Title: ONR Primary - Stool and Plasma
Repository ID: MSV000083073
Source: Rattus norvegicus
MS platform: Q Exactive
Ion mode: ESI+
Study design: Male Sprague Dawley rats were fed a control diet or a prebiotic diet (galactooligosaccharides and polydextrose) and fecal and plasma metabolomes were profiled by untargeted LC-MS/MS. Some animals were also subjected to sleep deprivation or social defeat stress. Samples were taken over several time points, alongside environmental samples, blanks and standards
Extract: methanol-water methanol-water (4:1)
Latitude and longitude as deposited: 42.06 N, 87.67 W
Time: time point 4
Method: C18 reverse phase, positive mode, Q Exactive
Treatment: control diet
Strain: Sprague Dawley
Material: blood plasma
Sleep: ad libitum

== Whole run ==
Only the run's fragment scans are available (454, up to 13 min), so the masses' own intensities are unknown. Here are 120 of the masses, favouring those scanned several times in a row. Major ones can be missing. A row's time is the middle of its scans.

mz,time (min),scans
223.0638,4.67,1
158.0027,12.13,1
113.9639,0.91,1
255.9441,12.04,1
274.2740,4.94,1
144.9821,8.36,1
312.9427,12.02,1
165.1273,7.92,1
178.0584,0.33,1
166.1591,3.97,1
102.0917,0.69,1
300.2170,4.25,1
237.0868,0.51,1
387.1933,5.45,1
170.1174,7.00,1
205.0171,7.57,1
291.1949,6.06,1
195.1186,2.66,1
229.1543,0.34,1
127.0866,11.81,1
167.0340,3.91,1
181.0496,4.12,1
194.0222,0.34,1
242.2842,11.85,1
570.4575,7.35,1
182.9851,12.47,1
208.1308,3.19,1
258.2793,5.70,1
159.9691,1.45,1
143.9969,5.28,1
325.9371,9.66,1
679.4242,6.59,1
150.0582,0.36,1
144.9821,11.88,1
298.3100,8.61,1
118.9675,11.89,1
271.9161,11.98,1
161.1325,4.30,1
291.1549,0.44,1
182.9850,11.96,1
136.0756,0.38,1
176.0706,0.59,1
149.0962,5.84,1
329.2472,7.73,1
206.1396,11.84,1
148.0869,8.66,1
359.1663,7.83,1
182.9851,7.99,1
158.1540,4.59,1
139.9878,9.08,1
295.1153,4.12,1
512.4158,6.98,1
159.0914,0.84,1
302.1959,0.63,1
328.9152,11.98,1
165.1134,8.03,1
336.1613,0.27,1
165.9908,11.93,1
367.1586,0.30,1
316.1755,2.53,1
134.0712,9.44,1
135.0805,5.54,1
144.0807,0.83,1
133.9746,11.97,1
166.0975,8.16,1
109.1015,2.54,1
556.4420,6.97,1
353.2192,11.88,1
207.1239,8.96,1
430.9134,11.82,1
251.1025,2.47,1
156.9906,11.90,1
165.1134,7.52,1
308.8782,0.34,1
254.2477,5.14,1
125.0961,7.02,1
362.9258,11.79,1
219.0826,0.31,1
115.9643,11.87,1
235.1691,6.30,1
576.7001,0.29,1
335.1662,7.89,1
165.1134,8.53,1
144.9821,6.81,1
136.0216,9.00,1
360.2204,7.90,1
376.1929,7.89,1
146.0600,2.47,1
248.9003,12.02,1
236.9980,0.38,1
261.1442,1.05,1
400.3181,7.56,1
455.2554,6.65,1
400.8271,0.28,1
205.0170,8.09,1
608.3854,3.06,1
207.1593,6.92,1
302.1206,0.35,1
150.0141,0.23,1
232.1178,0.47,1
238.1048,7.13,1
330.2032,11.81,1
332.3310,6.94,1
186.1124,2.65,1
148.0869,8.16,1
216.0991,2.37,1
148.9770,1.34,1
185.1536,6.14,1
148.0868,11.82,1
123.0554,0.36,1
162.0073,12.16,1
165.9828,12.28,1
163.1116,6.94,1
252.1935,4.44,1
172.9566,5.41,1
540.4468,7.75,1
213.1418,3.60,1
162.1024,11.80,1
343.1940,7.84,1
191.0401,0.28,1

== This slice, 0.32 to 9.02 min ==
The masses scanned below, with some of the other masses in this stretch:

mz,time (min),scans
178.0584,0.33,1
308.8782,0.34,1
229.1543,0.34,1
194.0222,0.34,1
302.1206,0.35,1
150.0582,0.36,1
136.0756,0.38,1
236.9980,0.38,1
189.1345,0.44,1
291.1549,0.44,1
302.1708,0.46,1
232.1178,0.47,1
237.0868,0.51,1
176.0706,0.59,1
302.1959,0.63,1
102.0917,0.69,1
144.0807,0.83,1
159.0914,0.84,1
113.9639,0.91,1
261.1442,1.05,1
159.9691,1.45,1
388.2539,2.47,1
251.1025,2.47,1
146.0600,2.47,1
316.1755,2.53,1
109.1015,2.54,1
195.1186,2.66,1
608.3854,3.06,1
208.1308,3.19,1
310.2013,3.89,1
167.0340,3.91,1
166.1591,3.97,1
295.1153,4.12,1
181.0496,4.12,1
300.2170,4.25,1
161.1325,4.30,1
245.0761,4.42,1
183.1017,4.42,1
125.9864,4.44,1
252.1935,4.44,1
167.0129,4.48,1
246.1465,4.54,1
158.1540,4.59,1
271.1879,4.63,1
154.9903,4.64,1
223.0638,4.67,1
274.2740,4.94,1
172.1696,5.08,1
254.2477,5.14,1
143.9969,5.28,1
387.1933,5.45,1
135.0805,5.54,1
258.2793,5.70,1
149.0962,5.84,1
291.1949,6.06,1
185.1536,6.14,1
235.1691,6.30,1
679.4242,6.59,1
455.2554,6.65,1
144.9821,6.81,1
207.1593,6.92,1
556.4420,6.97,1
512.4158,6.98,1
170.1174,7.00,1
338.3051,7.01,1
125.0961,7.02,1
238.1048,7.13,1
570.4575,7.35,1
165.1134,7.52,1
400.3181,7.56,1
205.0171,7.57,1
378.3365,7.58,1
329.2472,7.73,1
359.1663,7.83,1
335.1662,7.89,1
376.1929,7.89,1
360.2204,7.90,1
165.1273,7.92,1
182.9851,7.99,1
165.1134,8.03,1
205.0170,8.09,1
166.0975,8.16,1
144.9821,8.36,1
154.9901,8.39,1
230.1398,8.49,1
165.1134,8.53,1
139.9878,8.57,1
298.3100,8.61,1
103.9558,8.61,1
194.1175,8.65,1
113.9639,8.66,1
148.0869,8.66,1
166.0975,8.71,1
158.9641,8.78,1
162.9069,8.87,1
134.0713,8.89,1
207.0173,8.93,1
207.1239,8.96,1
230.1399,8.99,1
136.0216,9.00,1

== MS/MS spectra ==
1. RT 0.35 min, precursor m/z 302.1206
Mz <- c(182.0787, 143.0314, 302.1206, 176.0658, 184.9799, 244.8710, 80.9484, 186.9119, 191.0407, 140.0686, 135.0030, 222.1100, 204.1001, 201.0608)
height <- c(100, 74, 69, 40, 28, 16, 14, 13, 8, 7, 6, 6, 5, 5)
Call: Likely formula C11H21NO7 ([M+Na]+, ion C11H21NNaO7+).
Annotated peaks:
  m/z 302.1206 C11H21NNaO7+ (precursor)
  m/z 222.1100 C10H17NNaO3+
  m/z 182.0787 C7H13NNaO3+
  m/z 143.0314 C4H8NaO4+
  m/z 140.0686 C5H11NNaO2+

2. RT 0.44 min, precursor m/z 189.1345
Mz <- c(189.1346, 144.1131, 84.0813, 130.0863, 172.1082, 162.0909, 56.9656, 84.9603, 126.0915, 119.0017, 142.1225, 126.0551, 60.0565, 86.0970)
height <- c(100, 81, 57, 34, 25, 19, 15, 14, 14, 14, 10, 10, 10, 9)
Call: Composition C7H17N4O2+; not identified further. Class: Carboxylic acids and derivatives.
Annotated peaks:
  m/z 189.1346 C7H17N4O2+ (precursor)
  m/z 172.1082 C7H14N3O2+
  m/z 144.1131 C6H14N3O+
  m/z 130.0863 C6H12NO2+
  m/z 86.0970 C5H12N+
  m/z 84.0813 C5H10N+

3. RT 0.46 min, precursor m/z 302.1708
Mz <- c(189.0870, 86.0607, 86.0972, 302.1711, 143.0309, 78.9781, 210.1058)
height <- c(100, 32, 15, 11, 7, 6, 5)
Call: Likely formula C13H23N3O5 ([M+H]+, ion C13H24N3O5+). Class: Carboxylic acids and derivatives.
Annotated peaks:
  m/z 302.1711 C13H24N3O5+ (precursor)
  m/z 189.0870 C7H13N2O4+
  m/z 86.0972 C5H12N+
  m/z 86.0607 C4H8NO+
Chance of each structure for C13H23N3O5 [M+H]+:
  CC(C)CC(N)C(=O)N1CC(O)CC1C(=O)NCC(=O)O (in silico): 9%
  CCC(C)C(N)C(=O)N1CC(O)CC1C(=O)NCC(=O)O (in silico): 6%
  something else: 85%

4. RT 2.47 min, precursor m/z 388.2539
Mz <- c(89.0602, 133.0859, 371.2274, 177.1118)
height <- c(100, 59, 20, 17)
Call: Octaethylene glycol, OCCOCCOCCOCCOCCOCCOCCOCCO; C16H34O9, [M+NH4]+. No standard was run. Class: Organooxygen compounds.
Annotated peaks:
  m/z 371.2274 C16H35O9+
  m/z 177.1118 C8H17O4+ from *CCOCCOCCOCCO
  m/z 133.0859 C6H13O3+ from *CCOCCOCCO
  m/z 89.0602 C4H9O2+ from *CCOCCO
Chance of each structure for C16H34O9 [M+NH4]+:
  Octaethylene glycol, OCCOCCOCCOCCOCCOCCOCCOCCO: 91%
  something else: 9%

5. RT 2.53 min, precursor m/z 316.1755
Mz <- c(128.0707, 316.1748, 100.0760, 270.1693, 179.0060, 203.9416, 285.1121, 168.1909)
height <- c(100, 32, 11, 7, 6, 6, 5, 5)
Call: Composition C15H26NO6+; not identified further.
Annotated peaks:
  m/z 316.1748 C15H26NO6+ (precursor)
  m/z 270.1693 C14H24NO4+
  m/z 128.0707 C6H10NO2+
  m/z 100.0760 C5H10NO+

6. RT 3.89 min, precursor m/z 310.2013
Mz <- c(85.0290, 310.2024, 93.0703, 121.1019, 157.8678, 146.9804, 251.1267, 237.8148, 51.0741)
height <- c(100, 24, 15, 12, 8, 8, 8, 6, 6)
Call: Composition C17H28NO4+; not identified further. Class: Fatty Acyls.
Annotated peaks:
  m/z 310.2024 C17H28NO4+ (precursor)
  m/z 121.1019 C9H13+
  m/z 93.0703 C7H9+
  m/z 85.0290 C4H5O2+

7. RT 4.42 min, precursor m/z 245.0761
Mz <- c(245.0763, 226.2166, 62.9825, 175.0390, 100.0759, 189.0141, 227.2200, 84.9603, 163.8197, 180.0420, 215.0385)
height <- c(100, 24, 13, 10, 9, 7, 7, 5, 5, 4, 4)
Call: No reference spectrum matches. Formula: undetermined. Losses from the precursor: C4H8 to 189.0141. Fragments with one fitting formula: 100.0759 C5H10NO+.

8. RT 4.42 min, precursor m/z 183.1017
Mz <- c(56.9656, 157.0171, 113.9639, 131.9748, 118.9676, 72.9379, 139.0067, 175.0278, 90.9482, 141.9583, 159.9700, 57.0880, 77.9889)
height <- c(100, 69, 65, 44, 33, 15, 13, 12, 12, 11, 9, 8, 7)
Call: Ion formula probably C10H15O3+. This ion alone may not settle the call. Much of the strong signal is not assigned to this ion.

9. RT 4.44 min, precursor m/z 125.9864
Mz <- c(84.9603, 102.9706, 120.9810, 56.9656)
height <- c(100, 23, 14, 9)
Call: Probably not a sample metabolite as such: calcium adduct ion, CaC3H4NO2+.

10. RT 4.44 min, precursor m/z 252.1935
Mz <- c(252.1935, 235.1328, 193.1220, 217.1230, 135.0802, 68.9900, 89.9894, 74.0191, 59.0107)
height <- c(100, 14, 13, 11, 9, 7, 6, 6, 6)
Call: Ion formula probably C13H27NNaO2+. This ion alone may not settle the call.

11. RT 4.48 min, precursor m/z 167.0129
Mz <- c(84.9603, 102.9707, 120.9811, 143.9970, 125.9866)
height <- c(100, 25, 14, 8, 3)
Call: Likely inorganic or metal-containing ion.

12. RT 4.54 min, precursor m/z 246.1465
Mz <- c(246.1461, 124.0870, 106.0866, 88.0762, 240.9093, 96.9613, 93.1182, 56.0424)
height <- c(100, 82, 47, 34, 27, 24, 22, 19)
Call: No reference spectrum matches. Formula: undetermined. Fragments with one fitting formula: 124.0870 C6H10N3+, 106.0866 C4H12NO2+, 88.0762 C4H10NO+.

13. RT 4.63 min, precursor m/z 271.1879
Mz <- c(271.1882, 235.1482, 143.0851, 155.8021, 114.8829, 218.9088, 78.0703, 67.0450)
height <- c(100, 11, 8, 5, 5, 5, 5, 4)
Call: Likely inorganic or metal-containing ion. A better scan would help confirm this.

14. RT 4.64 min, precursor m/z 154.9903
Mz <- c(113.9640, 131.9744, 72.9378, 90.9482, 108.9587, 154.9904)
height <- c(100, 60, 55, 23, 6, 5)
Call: Likely inorganic or metal-containing ion.

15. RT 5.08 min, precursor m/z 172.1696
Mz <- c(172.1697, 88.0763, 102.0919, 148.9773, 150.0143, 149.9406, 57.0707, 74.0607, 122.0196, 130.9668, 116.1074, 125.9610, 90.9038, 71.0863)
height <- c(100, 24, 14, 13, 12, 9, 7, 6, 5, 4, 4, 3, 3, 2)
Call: Likely formula C10H21NO ([M+H]+, ion C10H22NO+).
Annotated peaks:
  m/z 172.1697 C10H22NO+ (precursor)
  m/z 116.1074 C6H14NO+
  m/z 102.0919 C5H12NO+
  m/z 88.0763 C4H10NO+
  m/z 74.0607 C3H8NO+
  m/z 71.0863 C5H11+
  m/z 57.0707 C4H9+
Chance of each structure for C10H21NO [M+H]+:
  Decanamide, CCCCCCCCCC(N)=O: 48%
  something else: 52%

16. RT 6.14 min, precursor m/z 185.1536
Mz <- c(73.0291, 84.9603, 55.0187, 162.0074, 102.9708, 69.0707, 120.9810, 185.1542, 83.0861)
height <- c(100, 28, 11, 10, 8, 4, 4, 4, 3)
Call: Likely formula C11H20O2 ([M+H]+, ion C11H21O2+).
Annotated peaks:
  m/z 185.1542 C11H21O2+ (precursor)
  m/z 73.0291 C3H5O2+
  m/z 69.0707 C5H9+
  m/z 55.0187 C3H3O+

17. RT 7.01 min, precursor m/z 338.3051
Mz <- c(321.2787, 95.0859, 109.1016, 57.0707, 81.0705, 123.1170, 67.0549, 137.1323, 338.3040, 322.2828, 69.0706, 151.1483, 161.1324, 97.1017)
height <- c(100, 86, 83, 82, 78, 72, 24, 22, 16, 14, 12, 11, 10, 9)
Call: Likely formula C21H36O2 ([M+NH4]+, ion C21H40NO2+).
Annotated peaks:
  m/z 338.3040 C21H40NO2+ (precursor)
  m/z 321.2787 C21H37O2+
  m/z 161.1324 C12H17+
  m/z 151.1483 C11H19+
  m/z 137.1323 C10H17+
  m/z 123.1170 C9H15+
  m/z 109.1016 C8H13+
  m/z 97.1017 C7H13+
  m/z 95.0859 C7H11+
  m/z 81.0705 C6H9+
  m/z 69.0706 C5H9+
  m/z 67.0549 C5H7+
  m/z 57.0707 C4H9+

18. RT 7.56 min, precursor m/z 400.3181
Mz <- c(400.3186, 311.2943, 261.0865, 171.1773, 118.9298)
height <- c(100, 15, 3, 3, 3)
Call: Composition C24H43NNaO2+; not identified further. This ion alone may not settle the call.
Annotated peaks:
  m/z 400.3186 C24H43NNaO2+ (precursor)
  m/z 311.2943 C20H39O2+

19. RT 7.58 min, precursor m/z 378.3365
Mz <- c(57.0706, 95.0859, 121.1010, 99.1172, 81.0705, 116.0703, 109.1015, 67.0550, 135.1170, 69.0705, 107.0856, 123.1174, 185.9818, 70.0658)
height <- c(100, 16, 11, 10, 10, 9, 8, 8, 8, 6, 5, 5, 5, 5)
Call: Composition C24H44NO2+; not identified further.
Annotated peaks:
  m/z 135.1170 C10H15+
  m/z 123.1174 C9H15+
  m/z 121.1010 C9H13+
  m/z 109.1015 C8H13+
  m/z 107.0856 C8H11+
  m/z 99.1172 C7H15+
  m/z 95.0859 C7H11+
  m/z 81.0705 C6H9+
  m/z 69.0705 C5H9+
  m/z 67.0550 C5H7+
  m/z 57.0706 C4H9+

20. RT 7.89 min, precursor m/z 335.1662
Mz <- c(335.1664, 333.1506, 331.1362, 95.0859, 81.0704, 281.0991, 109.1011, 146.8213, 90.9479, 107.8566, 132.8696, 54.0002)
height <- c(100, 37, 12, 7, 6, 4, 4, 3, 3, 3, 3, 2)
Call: Probably not a sample metabolite as such: iron adduct ion, FeC18H31O2+. A better scan would help confirm this.

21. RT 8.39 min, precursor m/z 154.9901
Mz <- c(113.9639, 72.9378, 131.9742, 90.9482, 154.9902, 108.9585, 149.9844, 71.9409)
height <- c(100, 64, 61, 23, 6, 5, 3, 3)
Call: Likely inorganic or metal-containing ion.

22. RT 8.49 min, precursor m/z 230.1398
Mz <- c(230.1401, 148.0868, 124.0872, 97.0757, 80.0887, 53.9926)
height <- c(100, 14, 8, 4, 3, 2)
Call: Ion formula probably C12H16N5+.
Annotated peaks:
  m/z 230.1401 C12H16N5+ (precursor)
  m/z 148.0868 C8H10N3+
  m/z 124.0872 C6H10N3+
  m/z 97.0757 C5H9N2+

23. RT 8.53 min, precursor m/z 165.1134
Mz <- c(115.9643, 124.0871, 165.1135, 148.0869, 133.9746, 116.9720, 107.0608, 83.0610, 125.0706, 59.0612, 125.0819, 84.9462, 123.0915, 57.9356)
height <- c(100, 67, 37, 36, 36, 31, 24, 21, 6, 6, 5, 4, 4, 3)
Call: Ion formula probably C8H13N4+.

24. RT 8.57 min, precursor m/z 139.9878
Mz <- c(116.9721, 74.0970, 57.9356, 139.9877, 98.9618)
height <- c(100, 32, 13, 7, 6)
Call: Likely inorganic or metal-containing ion. A better scan would help confirm this.

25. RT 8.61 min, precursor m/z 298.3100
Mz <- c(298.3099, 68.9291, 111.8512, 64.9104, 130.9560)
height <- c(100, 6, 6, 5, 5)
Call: Ion formula probably C19H40NO+.

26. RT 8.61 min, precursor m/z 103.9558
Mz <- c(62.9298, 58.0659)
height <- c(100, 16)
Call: Likely inorganic or metal-containing ion. A better scan would help confirm this.

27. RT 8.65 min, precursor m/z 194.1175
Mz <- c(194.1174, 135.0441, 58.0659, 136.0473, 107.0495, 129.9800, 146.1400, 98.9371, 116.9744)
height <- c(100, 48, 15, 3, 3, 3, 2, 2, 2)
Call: [M]+ of C11H16NO2; best candidate, uncertain: (4-carboxyphenyl)methyl-trimethylazanium, C[N+](C)(C)Cc1ccc(C(=O)O)cc1.
Annotated peaks:
  m/z 194.1174 C11H16NO2+ (precursor)
  m/z 135.0441 C8H7O2+
  m/z 107.0495 C7H7O+
  m/z 58.0659 C3H8N+
Chance of each structure for C11H16NO2 [M]+:
  (4-carboxyphenyl)methyl-trimethylazanium, C[N+](C)(C)Cc1ccc(C(=O)O)cc1: 57%
  (3-carboxyphenyl)methyl-trimethylazanium, C[N+](C)(C)Cc1cccc(C(=O)O)c1: 6%
  something else: 37%

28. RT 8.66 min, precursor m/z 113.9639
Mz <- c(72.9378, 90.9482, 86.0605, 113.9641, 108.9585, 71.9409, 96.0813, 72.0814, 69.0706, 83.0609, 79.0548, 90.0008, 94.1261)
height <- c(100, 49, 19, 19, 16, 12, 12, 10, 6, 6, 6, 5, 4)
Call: Probably not a sample metabolite as such: iron adduct ion, FeC2H4NO+.

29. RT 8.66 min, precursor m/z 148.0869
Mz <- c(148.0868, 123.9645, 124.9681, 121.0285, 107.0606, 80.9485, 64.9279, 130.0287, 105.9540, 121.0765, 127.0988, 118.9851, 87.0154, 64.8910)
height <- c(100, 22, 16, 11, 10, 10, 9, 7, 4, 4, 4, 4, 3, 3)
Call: Ion formula probably C8H10N3+.

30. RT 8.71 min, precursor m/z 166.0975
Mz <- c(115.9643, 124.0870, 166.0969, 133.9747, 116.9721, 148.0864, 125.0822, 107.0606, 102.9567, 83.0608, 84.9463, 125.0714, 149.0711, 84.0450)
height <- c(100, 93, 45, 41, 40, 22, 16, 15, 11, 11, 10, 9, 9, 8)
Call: Composition C8H12N3O+; not identified further. A better scan would help confirm this.

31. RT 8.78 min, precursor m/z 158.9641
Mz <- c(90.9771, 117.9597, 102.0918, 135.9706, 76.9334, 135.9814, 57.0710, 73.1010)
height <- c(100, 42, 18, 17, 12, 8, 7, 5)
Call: Likely salt cluster ion.

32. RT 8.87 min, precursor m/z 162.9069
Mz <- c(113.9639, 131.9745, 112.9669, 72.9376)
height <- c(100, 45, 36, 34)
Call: Likely inorganic or metal-containing ion.

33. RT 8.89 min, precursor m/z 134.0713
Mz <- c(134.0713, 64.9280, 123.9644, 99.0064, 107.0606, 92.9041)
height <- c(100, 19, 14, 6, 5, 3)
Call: Composition C7H8N3+; not identified further. A better scan would help confirm this.

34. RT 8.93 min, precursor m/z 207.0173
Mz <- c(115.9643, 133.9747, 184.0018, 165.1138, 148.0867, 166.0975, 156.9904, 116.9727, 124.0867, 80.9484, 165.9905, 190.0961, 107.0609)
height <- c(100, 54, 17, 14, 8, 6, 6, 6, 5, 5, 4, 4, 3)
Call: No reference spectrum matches. Formula: undetermined.

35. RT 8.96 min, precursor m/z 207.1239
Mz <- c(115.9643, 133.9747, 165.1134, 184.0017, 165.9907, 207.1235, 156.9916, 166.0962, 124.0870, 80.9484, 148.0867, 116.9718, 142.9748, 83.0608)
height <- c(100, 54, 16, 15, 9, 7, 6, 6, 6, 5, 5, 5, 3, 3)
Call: Composition C10H15N4O+; not identified further. This ion alone may not settle the call. Much of the strong signal is not assigned to this ion.

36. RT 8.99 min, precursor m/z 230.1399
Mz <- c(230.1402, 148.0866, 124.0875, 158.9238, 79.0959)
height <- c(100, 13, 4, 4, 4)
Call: Likely formula C12H15N5 ([M+H]+, ion C12H16N5+). A better scan would help confirm this.
Annotated peaks:
  m/z 230.1402 C12H16N5+ (precursor)
  m/z 148.0866 C8H10N3+
  m/z 124.0875 C6H10N3+

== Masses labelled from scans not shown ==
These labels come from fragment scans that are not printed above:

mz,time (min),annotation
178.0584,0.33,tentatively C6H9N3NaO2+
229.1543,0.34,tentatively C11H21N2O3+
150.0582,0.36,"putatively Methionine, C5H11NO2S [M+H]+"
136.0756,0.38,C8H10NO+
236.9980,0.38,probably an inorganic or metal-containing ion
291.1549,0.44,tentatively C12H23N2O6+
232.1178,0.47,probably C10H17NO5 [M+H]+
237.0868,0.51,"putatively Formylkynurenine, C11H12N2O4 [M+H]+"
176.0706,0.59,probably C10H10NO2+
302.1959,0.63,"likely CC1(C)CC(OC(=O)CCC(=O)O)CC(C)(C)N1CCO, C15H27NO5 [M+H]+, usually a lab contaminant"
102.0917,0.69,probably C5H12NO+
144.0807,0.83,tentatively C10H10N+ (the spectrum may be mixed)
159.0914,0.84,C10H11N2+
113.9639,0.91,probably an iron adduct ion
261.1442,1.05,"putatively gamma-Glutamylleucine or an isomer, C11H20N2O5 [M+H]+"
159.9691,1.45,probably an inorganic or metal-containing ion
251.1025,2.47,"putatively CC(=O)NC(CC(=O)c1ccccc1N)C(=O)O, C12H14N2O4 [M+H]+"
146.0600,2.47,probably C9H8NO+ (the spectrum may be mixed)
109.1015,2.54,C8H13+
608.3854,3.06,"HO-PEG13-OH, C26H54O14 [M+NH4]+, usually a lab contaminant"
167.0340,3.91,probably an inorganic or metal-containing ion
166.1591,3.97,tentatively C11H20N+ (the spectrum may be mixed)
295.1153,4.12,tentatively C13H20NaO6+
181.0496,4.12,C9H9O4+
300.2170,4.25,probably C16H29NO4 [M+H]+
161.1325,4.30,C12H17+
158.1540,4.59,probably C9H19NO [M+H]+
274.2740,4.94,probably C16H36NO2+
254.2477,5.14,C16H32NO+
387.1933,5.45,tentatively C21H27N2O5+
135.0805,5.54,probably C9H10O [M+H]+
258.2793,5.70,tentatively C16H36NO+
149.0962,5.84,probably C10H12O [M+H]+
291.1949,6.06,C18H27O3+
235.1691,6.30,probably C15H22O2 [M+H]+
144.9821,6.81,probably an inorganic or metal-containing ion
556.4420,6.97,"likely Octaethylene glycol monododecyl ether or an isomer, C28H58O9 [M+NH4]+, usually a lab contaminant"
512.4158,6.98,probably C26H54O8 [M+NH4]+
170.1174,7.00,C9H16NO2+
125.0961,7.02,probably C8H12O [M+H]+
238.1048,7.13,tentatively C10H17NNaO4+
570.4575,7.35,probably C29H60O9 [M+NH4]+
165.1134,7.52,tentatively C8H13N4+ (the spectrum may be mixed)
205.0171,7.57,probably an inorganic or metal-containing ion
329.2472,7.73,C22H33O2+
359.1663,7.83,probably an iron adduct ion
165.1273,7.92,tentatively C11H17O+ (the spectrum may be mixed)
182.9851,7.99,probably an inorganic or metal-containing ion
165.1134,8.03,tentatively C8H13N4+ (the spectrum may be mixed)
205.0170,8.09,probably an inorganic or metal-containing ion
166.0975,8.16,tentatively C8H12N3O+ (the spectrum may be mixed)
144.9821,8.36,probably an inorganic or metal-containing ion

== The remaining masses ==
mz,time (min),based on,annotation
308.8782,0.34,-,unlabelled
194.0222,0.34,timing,probably [M+2Na-H]+ of the molecule that gives 150.0582 (putatively Methionine)
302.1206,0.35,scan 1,probably C11H21NO7 [M+Na]+
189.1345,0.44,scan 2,C7H17N4O2+
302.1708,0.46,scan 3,probably C13H23N3O5 [M+H]+
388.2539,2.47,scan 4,"Octaethylene glycol, C16H34O9 [M+NH4]+, usually a lab contaminant"
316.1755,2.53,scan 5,C15H26NO6+
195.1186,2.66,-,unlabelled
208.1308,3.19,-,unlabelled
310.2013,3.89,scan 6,C17H28NO4+
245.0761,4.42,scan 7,unlabelled
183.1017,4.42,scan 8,tentatively C10H15O3+ (the spectrum may be mixed)
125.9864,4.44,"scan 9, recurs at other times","probably a calcium adduct ion (perhaps background, or a peak's tail)"
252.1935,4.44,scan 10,tentatively C13H27NNaO2+
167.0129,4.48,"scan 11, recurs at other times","probably an inorganic or metal-containing ion (perhaps background, or a peak's tail)"
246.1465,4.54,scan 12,unlabelled
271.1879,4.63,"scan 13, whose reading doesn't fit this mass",unlabelled
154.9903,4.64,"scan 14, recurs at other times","probably an inorganic or metal-containing ion (perhaps background, or a peak's tail)"
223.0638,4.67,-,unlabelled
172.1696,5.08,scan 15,probably C10H21NO [M+H]+
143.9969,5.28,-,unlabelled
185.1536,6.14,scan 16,probably C11H20O2 [M+H]+
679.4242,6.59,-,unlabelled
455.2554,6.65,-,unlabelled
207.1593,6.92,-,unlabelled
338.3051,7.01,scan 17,probably C21H36O2 [M+NH4]+
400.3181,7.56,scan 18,probably C24H43NNaO2+
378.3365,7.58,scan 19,C24H44NO2+
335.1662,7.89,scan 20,probably an iron adduct ion
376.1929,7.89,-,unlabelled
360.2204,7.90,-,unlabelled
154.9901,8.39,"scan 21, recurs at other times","probably an inorganic or metal-containing ion (perhaps background, or a peak's tail)"
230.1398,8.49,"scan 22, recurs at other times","tentatively C12H16N5+ (perhaps background, or a peak's tail)"
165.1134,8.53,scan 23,tentatively C8H13N4+
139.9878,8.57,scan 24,probably an inorganic or metal-containing ion
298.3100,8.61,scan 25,tentatively C19H40NO+
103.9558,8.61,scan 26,probably an inorganic or metal-containing ion
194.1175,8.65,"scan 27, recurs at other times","tentatively (4-carboxyphenyl)methyl-trimethylazanium, C11H16NO2 [M]+, usually a lab contaminant (perhaps background, or a peak's tail)"
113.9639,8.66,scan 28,probably an iron adduct ion
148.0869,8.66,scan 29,tentatively C8H10N3+
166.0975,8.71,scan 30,probably C8H12N3O+
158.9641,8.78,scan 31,probably a salt cluster ion
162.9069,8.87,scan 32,probably an inorganic or metal-containing ion
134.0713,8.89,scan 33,probably C7H8N3+
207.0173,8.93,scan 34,unlabelled
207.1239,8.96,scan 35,probably C10H15N4O+ (the spectrum may be mixed)
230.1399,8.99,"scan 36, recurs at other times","probably C12H15N5 [M+H]+ (perhaps background, or a peak's tail)"
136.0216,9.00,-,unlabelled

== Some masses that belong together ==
- At 0.36 min, 2 masses probably come from one molecule, putatively Methionine (C5H11NO2S): 150.0582 [M+H]+ and 194.0222 [M+2Na-H]+.